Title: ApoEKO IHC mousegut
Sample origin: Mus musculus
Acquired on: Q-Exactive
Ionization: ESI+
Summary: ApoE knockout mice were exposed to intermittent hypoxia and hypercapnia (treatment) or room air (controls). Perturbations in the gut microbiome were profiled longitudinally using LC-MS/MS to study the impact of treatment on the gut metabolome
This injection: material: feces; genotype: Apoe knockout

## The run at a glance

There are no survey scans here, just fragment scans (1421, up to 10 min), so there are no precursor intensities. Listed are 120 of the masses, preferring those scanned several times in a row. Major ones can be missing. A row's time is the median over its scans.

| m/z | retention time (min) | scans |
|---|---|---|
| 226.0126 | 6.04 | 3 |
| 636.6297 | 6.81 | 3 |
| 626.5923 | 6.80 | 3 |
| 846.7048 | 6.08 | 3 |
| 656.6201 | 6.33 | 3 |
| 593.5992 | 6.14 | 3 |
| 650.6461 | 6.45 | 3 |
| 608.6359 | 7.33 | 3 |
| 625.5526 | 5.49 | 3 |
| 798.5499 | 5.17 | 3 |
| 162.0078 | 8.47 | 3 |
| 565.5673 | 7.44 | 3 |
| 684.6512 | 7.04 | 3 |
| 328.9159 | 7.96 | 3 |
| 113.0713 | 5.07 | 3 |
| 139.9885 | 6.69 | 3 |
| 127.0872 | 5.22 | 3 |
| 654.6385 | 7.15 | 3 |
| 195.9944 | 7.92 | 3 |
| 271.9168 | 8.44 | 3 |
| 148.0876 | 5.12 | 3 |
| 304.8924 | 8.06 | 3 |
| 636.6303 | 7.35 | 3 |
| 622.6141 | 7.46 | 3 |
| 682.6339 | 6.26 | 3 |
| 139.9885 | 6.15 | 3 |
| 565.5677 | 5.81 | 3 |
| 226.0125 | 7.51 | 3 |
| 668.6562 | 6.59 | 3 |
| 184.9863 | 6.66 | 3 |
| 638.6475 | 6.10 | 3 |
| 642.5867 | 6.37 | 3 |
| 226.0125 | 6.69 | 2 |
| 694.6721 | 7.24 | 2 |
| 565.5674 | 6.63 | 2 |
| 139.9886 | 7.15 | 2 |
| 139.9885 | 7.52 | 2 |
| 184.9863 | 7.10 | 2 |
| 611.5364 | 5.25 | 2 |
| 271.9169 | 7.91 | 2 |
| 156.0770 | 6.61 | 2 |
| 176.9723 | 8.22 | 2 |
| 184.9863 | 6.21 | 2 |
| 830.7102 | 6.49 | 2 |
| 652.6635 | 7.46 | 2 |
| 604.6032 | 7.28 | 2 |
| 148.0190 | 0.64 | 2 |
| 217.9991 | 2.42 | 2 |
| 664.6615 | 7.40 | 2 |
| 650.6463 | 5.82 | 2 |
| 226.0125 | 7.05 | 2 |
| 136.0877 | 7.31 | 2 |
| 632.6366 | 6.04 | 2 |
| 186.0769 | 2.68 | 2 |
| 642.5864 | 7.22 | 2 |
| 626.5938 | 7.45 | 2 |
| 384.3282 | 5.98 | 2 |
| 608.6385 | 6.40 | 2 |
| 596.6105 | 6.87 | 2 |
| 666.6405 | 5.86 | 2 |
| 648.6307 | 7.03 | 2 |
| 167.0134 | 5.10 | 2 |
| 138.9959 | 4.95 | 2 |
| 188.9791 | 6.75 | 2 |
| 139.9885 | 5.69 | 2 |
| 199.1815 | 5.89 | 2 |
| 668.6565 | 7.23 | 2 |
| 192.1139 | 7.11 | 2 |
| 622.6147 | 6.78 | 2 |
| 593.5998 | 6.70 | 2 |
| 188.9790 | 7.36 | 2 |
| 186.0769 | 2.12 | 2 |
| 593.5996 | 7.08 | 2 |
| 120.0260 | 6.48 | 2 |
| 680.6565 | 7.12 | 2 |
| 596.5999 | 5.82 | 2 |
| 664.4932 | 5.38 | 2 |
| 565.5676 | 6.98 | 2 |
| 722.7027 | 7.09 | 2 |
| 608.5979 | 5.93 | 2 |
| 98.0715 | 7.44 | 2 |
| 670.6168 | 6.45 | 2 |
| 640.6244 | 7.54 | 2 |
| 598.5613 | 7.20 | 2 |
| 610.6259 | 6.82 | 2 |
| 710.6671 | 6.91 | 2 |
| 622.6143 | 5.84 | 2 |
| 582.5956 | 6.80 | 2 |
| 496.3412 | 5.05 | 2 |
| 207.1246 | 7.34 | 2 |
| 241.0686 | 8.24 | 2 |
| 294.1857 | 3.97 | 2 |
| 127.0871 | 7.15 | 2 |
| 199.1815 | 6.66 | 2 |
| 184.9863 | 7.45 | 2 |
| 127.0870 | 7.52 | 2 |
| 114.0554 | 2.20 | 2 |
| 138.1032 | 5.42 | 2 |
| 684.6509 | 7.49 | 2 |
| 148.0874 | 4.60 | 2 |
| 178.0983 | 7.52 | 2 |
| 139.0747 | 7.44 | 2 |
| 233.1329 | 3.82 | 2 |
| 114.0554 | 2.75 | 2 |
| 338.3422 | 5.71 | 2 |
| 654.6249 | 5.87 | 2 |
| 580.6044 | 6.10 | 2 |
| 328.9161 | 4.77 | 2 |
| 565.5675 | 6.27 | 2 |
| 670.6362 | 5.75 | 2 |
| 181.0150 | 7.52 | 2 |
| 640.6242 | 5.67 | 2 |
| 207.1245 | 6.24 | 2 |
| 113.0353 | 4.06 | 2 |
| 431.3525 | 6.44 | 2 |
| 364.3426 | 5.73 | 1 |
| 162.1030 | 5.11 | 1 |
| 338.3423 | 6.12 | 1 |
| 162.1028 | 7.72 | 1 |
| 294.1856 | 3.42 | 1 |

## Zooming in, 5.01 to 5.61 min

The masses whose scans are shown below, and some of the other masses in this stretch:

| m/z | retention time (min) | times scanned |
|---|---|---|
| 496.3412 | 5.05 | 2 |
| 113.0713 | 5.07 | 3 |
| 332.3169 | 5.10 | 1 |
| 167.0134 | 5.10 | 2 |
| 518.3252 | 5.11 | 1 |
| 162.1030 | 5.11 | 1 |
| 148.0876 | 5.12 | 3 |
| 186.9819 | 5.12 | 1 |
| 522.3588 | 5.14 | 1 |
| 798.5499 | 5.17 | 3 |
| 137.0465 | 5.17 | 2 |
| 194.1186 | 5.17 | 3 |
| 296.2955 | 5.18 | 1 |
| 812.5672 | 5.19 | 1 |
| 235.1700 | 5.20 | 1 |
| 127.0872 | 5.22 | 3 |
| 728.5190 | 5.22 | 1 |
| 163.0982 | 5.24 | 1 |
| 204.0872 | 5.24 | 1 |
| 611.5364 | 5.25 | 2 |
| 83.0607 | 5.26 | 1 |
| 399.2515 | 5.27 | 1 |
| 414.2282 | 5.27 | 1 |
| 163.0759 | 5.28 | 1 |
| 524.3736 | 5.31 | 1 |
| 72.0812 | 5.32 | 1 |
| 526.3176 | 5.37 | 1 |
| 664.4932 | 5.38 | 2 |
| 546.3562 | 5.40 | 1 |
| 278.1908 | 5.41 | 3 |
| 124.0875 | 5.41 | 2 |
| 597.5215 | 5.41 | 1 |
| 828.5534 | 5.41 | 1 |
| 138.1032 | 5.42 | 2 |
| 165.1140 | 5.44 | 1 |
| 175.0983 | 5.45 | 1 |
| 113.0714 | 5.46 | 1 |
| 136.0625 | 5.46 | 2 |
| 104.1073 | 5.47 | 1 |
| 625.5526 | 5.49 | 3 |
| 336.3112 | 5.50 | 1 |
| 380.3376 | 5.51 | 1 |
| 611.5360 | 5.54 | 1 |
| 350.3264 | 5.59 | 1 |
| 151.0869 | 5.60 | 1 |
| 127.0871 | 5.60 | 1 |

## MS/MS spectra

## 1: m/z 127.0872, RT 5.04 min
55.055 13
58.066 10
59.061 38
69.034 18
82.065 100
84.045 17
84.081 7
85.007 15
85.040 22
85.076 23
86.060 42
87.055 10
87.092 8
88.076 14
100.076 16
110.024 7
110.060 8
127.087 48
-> The ion is C6H11N2O+.
Annotated peaks:
  127.087 C6H11N2O+ precursor
  110.060 C6H8NO+ (loss of NH3)
  100.076 C5H10NO+ (loss of HCN)
  88.076 C4H10NO+ (loss of C2HN)
  87.055 C3H7N2O+ (loss of C3H4)
  86.060 C4H8NO+ (loss of C2H3N)
  85.076 C4H9N2+ (loss of C2H2O)
  85.040 C3H5N2O+ (loss of C3H6)
  84.081 C5H10N+ (loss of HNCO)
  84.045 C4H6NO+ (loss of C2H5N)
  82.065 C5H8N+ (loss of CH3NO)
  69.034 C4H5O+ (loss of C2H6N2)
  59.061 C2H7N2+ (loss of C4H4O)
  58.066 C3H8N+ (loss of C3H3NO)
  55.055 C4H7+ (loss of C2H4N2O)

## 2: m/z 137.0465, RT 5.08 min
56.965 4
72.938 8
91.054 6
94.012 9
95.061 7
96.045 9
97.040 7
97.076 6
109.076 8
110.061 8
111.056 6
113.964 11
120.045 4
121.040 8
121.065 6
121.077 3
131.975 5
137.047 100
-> Best ion formula, uncertain: C5H5N4O+. This scan alone may not settle the call.

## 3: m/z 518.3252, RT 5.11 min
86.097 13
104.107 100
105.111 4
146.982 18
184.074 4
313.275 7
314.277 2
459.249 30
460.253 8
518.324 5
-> LPC 16:0, C24H50NO7P, [M+Na]+ (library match). Branching and the place of the chain on the backbone are not determined.
Annotated peaks:
  518.324 C24H50NNaO7P+ precursor
  459.249 C21H41NaO7P+ (loss of C3H9N)
  313.275 C19H37O3+
  146.982 C2H5NaO4P+
  104.107 C5H14NO+
  86.097 C5H12N+

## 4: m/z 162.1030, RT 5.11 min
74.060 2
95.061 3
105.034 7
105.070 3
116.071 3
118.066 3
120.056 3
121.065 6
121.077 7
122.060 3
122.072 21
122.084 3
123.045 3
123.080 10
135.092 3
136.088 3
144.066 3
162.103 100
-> The ion is C9H12N3+.
Annotated peaks:
  162.103 C9H12N3+ precursor
  136.088 C7H10N3+ (loss of C2H2)
  135.092 C8H11N2+ (loss of HCN)
  123.080 C6H9N3+•
  122.084 C7H10N2+•
  122.072 C6H8N3+ (loss of C3H4)
  121.077 C7H9N2+ (loss of C2H3N)
  120.056 C6H6N3+ (loss of C3H6)
  118.066 C8H8N+ (loss of CH4N2)
  105.070 C8H9+ (loss of CH3N3)
  95.061 C5H7N2+ (loss of C4H5N)

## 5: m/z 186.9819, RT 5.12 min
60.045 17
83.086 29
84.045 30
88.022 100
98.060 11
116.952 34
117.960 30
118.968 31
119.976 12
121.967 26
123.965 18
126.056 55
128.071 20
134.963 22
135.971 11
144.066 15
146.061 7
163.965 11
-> Reads as inorganic or metal-containing ion. This scan alone may not settle the call.

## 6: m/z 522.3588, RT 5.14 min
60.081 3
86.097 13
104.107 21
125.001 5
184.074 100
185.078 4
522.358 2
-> [M+H]+ of LPC 18:1, C26H52NO7P (rule-based lipid annotation).
Annotated peaks:
  522.358 C26H53NO7P+ precursor
  184.074 C5H15NO4P+
  125.001 C2H6O4P+
  104.107 C5H14NO+
  86.097 C5H12N+

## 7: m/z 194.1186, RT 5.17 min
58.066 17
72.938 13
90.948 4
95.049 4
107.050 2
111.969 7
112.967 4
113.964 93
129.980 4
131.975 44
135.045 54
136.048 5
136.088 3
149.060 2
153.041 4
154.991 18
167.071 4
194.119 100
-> Best ion formula, uncertain: C11H16NO2+.

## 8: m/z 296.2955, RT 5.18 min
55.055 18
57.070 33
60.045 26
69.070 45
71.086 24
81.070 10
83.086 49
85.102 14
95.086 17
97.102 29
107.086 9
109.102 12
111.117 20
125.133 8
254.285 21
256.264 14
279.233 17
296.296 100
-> The ion is C19H38NO+.
Annotated peaks:
  296.296 C19H38NO+ precursor
  256.264 C16H34NO+ (loss of C3H4)
  254.285 C17H36N+ (loss of C2H2O)
  125.133 C9H17+
  111.117 C8H15+
  109.102 C8H13+
  107.086 C8H11+
  97.102 C7H13+
  95.086 C7H11+
  85.102 C6H13+
  83.086 C6H11+
  81.070 C6H9+
  71.086 C5H11+
  69.070 C5H9+
  60.045 C2H6NO+
  57.070 C4H9+
  55.055 C4H7+

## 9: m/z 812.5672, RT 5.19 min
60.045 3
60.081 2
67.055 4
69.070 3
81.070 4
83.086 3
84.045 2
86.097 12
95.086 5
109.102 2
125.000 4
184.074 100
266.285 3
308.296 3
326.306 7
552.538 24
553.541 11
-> C41H83NO12P+; most likely C41H82NO12P as [M+H]+. No structure assigned.
Annotated peaks:
  552.538 C35H70NO3+
  326.306 C20H40NO2+
  184.074 C5H15NO4P+
  95.086 C7H11+
  86.097 C5H12N+
  81.070 C6H9+

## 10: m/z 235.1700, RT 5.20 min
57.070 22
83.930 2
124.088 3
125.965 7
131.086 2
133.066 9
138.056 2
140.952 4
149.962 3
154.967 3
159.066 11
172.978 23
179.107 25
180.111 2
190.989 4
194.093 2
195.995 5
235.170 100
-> C15H23O2+; most likely C15H22O2 as [M+H]+. No structure assigned.
Annotated peaks:
  235.170 C15H23O2+ precursor
  179.107 C11H15O2+ (loss of C4H8)
  133.066 C9H9O+
  131.086 C10H11+
  57.070 C4H9+
Possible structures for C15H22O2 [M+H]+ (probability):
  3,5-Ditert-butyl-4-hydroxybenzaldehyde, CC(C)(C)c1cc(C=O)cc(C(C)(C)C)c1O, p=22%
  3,5-Di-tert-butylsalicylaldehyde, CC(C)(C)c1cc(C=O)c(O)c(C(C)(C)C)c1, p=8%
  none of these, p=70%

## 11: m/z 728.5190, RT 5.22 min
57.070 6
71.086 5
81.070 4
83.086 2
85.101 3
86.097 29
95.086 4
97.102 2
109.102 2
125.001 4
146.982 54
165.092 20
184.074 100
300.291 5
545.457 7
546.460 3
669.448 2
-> Best ion formula, uncertain: C38H76NNaO8P+.
Annotated peaks:
  300.291 C18H38NO2+
  165.092 C10H13O2+
  146.982 C2H5NaO4P+
  86.097 C5H12N+
  81.070 C6H9+
  71.086 C5H11+
  57.070 C4H9+

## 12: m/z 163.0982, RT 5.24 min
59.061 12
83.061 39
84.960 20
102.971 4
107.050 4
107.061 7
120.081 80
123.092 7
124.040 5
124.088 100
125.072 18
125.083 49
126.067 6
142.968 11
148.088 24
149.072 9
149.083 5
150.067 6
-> The ion is C8H11N4+.
Annotated peaks:
  149.083 C7H9N4+ (loss of CH2)
  125.083 C5H9N4+ (loss of C3H2)
  124.088 C6H10N3+ (loss of C2HN)
  123.092 C7H11N2+ (loss of CN2)
  107.061 C6H7N2+ (loss of C2H4N2)
  83.061 C4H7N2+ (loss of C4H4N2)
  59.061 C2H7N2+

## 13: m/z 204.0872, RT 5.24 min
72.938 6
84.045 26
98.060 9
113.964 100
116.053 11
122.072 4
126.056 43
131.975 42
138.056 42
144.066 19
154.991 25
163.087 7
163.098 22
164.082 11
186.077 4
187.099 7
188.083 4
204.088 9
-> Best ion formula, uncertain: C8H14NO5+. The call may need more than this one scan. Much of the strong signal is not assigned to this ion.

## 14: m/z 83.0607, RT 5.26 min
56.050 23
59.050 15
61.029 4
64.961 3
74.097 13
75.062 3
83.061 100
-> C4H7N2+; most likely C4H6N2 as [M+H]+. No structure assigned.

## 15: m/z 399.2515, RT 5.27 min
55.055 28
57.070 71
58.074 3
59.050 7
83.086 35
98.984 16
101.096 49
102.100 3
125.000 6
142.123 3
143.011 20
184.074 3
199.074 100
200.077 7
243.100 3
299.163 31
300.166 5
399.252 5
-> Tri(butoxyethyl)phosphate, CCCCOCCOP(=O)(OCCOCCCC)OCCOCCCC; C18H39O7P, [M+H]+. No standard was run. Class: Organic phosphoric acids and derivatives.
Annotated peaks:
  399.252 C18H40O7P+ precursor
  299.163 C12H28O6P+ from *OP(=O)(OCCOCCCC)OCCOCCCC
  199.074 C6H16O5P+
  143.011 C2H8O5P+
  125.000 C2H6O4P+
  101.096 C6H13O+ from *CCOCCCC
  98.984 H4O4P+
  83.086 C6H11+
  59.050 C3H7O+
  57.070 C4H9+ from *CCCC
  55.055 C4H7+
Possible structures for C18H39O7P [M+H]+ (probability):
  Tri(butoxyethyl)phosphate, CCCCOCCOP(=O)(OCCOCCCC)OCCOCCCC, p=97%
  none of these, p=3%

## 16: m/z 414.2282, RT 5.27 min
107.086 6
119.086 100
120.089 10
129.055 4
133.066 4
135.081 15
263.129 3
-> C24H32NO5+; most likely C24H28O5 as [M+NH4]+. No structure assigned.
Annotated peaks:
  135.081 C9H11O+
  119.086 C9H11+
  107.086 C8H11+

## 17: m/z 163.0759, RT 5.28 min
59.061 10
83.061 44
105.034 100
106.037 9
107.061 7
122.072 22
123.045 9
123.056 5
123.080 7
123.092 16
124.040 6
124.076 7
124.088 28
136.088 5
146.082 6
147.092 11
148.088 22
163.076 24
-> The ion is C10H11O2+.

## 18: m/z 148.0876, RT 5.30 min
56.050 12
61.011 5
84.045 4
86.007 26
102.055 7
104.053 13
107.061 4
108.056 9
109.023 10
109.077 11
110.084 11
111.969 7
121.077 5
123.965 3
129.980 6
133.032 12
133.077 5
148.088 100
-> Best ion formula, uncertain: C8H10N3+. Another ion of the same compound would help confirm this.

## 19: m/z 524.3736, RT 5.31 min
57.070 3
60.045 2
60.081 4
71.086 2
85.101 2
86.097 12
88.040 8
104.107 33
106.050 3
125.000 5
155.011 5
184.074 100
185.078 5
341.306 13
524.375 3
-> Level 3: LPC 18:0 | C26H54NO7P | [M+H]+.
Annotated peaks:
  524.375 C26H55NO7P+ precursor
  341.306 C21H41O3+
  184.074 C5H15NO4P+
  155.011 C3H8O5P+
  125.000 C2H6O4P+
  104.107 C5H14NO+
  88.040 C3H6NO2+
  86.097 C5H12N+

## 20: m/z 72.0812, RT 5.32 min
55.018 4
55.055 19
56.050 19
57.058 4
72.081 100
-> C4H10N+; most likely C4H9N as [M+H]+. No structure assigned.
Annotated peaks:
  72.081 C4H10N+ precursor
  56.050 C3H6N+ (loss of CH4)
  55.055 C4H7+ (loss of NH3)
Possible structures for C4H9N [M+H]+ (probability):
  Pyrrolidine, C1CCNC1, p=26%
  3-Buten-1-amine, C=CCCN, p=8%
  cyclopropyl(methanidyl)azanium, [CH2-][NH2+]C1CC1, p=3%
  none of these, p=63%

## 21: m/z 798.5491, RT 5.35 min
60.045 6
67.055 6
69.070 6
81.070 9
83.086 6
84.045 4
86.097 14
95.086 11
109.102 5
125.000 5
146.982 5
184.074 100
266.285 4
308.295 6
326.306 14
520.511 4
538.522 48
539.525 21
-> C40H81NO12P+; most likely C40H80NO12P as [M+H]+. No structure assigned. Class: Sphingolipids.
Annotated peaks:
  538.522 C34H68NO3+
  326.306 C20H40NO2+
  308.295 C20H38NO+
  266.285 C18H36N+
  184.074 C5H15NO4P+
  125.000 C2H6O4P+
  109.102 C8H13+
  95.086 C7H11+
  86.097 C5H12N+
  83.086 C6H11+
  81.070 C6H9+
  69.070 C5H9+
  67.055 C5H7+
  60.045 C2H6NO+

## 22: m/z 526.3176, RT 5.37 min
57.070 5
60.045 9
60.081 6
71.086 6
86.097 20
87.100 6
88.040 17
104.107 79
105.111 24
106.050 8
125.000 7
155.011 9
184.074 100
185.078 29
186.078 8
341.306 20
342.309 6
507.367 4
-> A weak lead: LPS 18:0, C24H48NO9P, [M+H]+.
Annotated peaks:
  341.306 C21H41O3+
  184.074 C5H15NO4P+
  155.011 C3H8O5P+
  125.000 C2H6O4P+
  106.050 C3H8NO3+
  104.107 C5H14NO+
  88.040 C3H6NO2+
  86.097 C5H12N+
  71.086 C5H11+
  60.081 C3H10N+
  60.045 C2H6NO+
  57.070 C4H9+

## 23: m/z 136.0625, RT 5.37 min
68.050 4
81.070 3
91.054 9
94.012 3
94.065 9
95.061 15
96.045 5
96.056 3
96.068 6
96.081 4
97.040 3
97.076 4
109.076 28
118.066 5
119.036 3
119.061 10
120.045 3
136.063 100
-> Best ion formula, uncertain: C5H6N5+.

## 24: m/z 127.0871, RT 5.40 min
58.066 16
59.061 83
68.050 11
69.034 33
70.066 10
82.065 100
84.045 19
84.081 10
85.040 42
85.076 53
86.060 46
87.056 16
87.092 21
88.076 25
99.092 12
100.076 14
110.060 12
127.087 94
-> The ion is C6H11N2O+.
Annotated peaks:
  127.087 C6H11N2O+ precursor
  110.060 C6H8NO+ (loss of NH3)
  100.076 C5H10NO+ (loss of HCN)
  99.092 C5H11N2+ (loss of CO)
  88.076 C4H10NO+ (loss of C2HN)
  87.056 C3H7N2O+ (loss of C3H4)
  86.060 C4H8NO+ (loss of C2H3N)
  85.076 C4H9N2+ (loss of C2H2O)
  85.040 C3H5N2O+ (loss of C3H6)
  84.081 C5H10N+ (loss of HNCO)
  84.045 C4H6NO+ (loss of C2H5N)
  82.065 C5H8N+ (loss of CH3NO)
  70.066 C4H8N+ (loss of C2H3NO)
  69.034 C4H5O+ (loss of C2H6N2)
  68.050 C4H6N+ (loss of C2H5NO)
  59.061 C2H7N2+ (loss of C4H4O)
  58.066 C3H8N+ (loss of C3H3NO)

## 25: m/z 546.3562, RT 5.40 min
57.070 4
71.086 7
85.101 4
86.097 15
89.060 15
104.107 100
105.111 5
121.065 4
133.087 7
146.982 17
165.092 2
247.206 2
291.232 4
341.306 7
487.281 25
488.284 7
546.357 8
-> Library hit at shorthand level: LPC 18:0 | C26H54NO7P | [M+Na]+.
Annotated peaks:
  546.357 C26H54NNaO7P+ precursor
  487.281 C23H45NaO7P+ (loss of C3H9N)
  341.306 C21H41O3+
  146.982 C2H5NaO4P+
  104.107 C5H14NO+
  86.097 C5H12N+
  85.101 C6H13+
  71.086 C5H11+
  57.070 C4H9+

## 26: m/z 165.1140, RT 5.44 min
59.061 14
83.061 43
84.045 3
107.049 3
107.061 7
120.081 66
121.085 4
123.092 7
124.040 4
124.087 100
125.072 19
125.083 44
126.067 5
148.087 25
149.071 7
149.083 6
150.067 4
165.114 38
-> The ion is C8H13N4+.
Annotated peaks:
  165.114 C8H13N4+ precursor
  149.083 C7H9N4+ (loss of CH4)
  148.087 C8H10N3+ (loss of NH3)
  125.083 C5H9N4+ (loss of C3H4)
  124.087 C6H10N3+ (loss of C2H3N)
  123.092 C7H11N2+ (loss of CH2N2)
  107.061 C6H7N2+ (loss of C2H6N2)
  83.061 C4H7N2+ (loss of C4H6N2)
  59.061 C2H7N2+

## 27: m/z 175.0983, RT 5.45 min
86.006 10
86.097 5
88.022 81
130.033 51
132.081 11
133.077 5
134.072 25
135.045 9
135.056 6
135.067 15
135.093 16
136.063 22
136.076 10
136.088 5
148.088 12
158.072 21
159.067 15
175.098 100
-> Best ion formula, uncertain: C9H11N4+. The call may need more than this one scan.

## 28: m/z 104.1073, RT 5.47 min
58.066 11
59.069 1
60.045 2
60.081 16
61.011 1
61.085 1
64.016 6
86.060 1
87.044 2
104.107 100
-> The ion is C5H14NO+. Class: Organonitrogen compounds. May be an in-source fragment.
Annotated peaks:
  104.107 C5H14NO+ precursor
  60.081 C3H10N+ (loss of C2H4O)
  60.045 C2H6NO+ (loss of C3H8)
  58.066 C3H8N+ (loss of C2H6O)

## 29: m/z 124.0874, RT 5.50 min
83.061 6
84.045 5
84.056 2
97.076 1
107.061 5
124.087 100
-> The ion is C6H10N3+.
Annotated peaks:
  124.087 C6H10N3+ precursor
  107.061 C6H7N2+ (loss of NH3)
  97.076 C5H9N2+ (loss of HCN)
  84.056 C3H6N3+ (loss of C3H4)
  83.061 C4H7N2+ (loss of C2H3N)

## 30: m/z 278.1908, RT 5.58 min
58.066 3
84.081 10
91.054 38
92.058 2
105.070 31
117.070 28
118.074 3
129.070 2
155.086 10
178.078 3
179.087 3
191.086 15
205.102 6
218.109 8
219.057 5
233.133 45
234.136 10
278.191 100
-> The ion is C20H24N+.
Annotated peaks:
  278.191 C20H24N+ precursor
  233.133 C18H17+ (loss of C2H7N)
  218.109 C17H14+•
  205.102 C16H13+ (loss of C4H11N)
  191.086 C15H11+ (loss of C5H13N)
  179.087 C14H11+ (loss of C6H13N)
  155.086 C12H11+
  129.070 C10H9+
  117.070 C9H9+
  105.070 C8H9+
  91.054 C7H7+
  84.081 C5H10N+
  58.066 C3H8N+

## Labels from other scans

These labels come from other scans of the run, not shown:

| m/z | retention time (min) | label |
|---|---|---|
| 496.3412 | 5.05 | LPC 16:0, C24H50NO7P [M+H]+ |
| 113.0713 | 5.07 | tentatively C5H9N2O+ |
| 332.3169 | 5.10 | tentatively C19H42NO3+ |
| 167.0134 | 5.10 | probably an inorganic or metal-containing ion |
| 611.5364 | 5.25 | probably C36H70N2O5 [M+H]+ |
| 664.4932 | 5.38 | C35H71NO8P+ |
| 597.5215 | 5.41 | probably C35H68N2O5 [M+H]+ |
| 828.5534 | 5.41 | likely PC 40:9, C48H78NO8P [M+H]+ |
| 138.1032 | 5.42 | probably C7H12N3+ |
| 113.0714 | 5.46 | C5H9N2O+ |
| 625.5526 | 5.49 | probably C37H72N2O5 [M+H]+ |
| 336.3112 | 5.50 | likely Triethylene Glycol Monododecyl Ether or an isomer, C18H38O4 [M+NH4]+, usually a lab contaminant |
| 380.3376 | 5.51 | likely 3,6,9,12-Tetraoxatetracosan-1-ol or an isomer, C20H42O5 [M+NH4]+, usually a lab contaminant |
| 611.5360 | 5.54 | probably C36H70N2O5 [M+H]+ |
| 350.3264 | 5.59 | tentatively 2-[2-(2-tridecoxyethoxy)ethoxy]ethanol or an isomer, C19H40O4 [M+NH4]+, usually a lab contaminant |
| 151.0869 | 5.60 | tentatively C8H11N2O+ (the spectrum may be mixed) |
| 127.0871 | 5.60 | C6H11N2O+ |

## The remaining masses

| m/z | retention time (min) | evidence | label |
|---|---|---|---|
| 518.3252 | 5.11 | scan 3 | putatively LPC 16:0, C24H50NO7P [M+Na]+ |
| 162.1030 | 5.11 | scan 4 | C9H12N3+ |
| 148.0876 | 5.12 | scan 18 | tentatively C8H10N3+ |
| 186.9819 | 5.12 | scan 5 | probably an inorganic or metal-containing ion |
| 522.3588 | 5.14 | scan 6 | LPC 18:1, C26H52NO7P [M+H]+ |
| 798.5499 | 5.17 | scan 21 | probably C40H80NO12P [M+H]+ |
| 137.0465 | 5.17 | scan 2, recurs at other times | tentatively C5H5N4O+ (perhaps background, or a peak's tail) |
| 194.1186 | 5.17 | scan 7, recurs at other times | tentatively C11H16NO2+ (perhaps background, or a peak's tail) |
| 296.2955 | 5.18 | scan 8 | C19H38NO+ |
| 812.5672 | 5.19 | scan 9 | probably C41H82NO12P [M+H]+ |
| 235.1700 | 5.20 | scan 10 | probably C15H22O2 [M+H]+ |
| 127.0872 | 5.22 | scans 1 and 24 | C6H11N2O+ |
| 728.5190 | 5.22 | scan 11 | tentatively C38H76NNaO8P+ |
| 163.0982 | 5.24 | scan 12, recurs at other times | C8H11N4+ (perhaps background, or a peak's tail) |
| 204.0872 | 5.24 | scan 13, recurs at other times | tentatively C8H14NO5+ (the spectrum may be mixed) (perhaps background, or a peak's tail) |
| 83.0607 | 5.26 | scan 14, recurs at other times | probably C4H6N2 [M+H]+ (perhaps background, or a peak's tail) |
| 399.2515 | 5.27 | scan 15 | Tri(butoxyethyl)phosphate, C18H39O7P [M+H]+, usually a lab contaminant |
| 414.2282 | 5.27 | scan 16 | probably C24H28O5 [M+NH4]+ |
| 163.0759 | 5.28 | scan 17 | probably C10H11O2+ |
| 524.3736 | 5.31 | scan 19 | LPC 18:0, C26H54NO7P [M+H]+ |
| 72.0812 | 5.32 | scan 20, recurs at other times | probably C4H9N [M+H]+ (perhaps background, or a peak's tail) |
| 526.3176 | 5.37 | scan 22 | tentatively LPS 18:0, C24H48NO9P [M+H]+ |
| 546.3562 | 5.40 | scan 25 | putatively LPC 18:0, C26H54NO7P [M+Na]+ |
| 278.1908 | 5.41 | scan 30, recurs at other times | C20H24N+ (perhaps background, or a peak's tail) |
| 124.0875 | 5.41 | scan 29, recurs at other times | C6H10N3+ (perhaps background, or a peak's tail) |
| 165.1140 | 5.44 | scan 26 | C8H13N4+ |
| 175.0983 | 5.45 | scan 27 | tentatively C9H11N4+ |
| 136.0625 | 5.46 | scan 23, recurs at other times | tentatively C5H6N5+ (perhaps background, or a peak's tail) |
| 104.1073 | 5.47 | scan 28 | C5H14NO+ |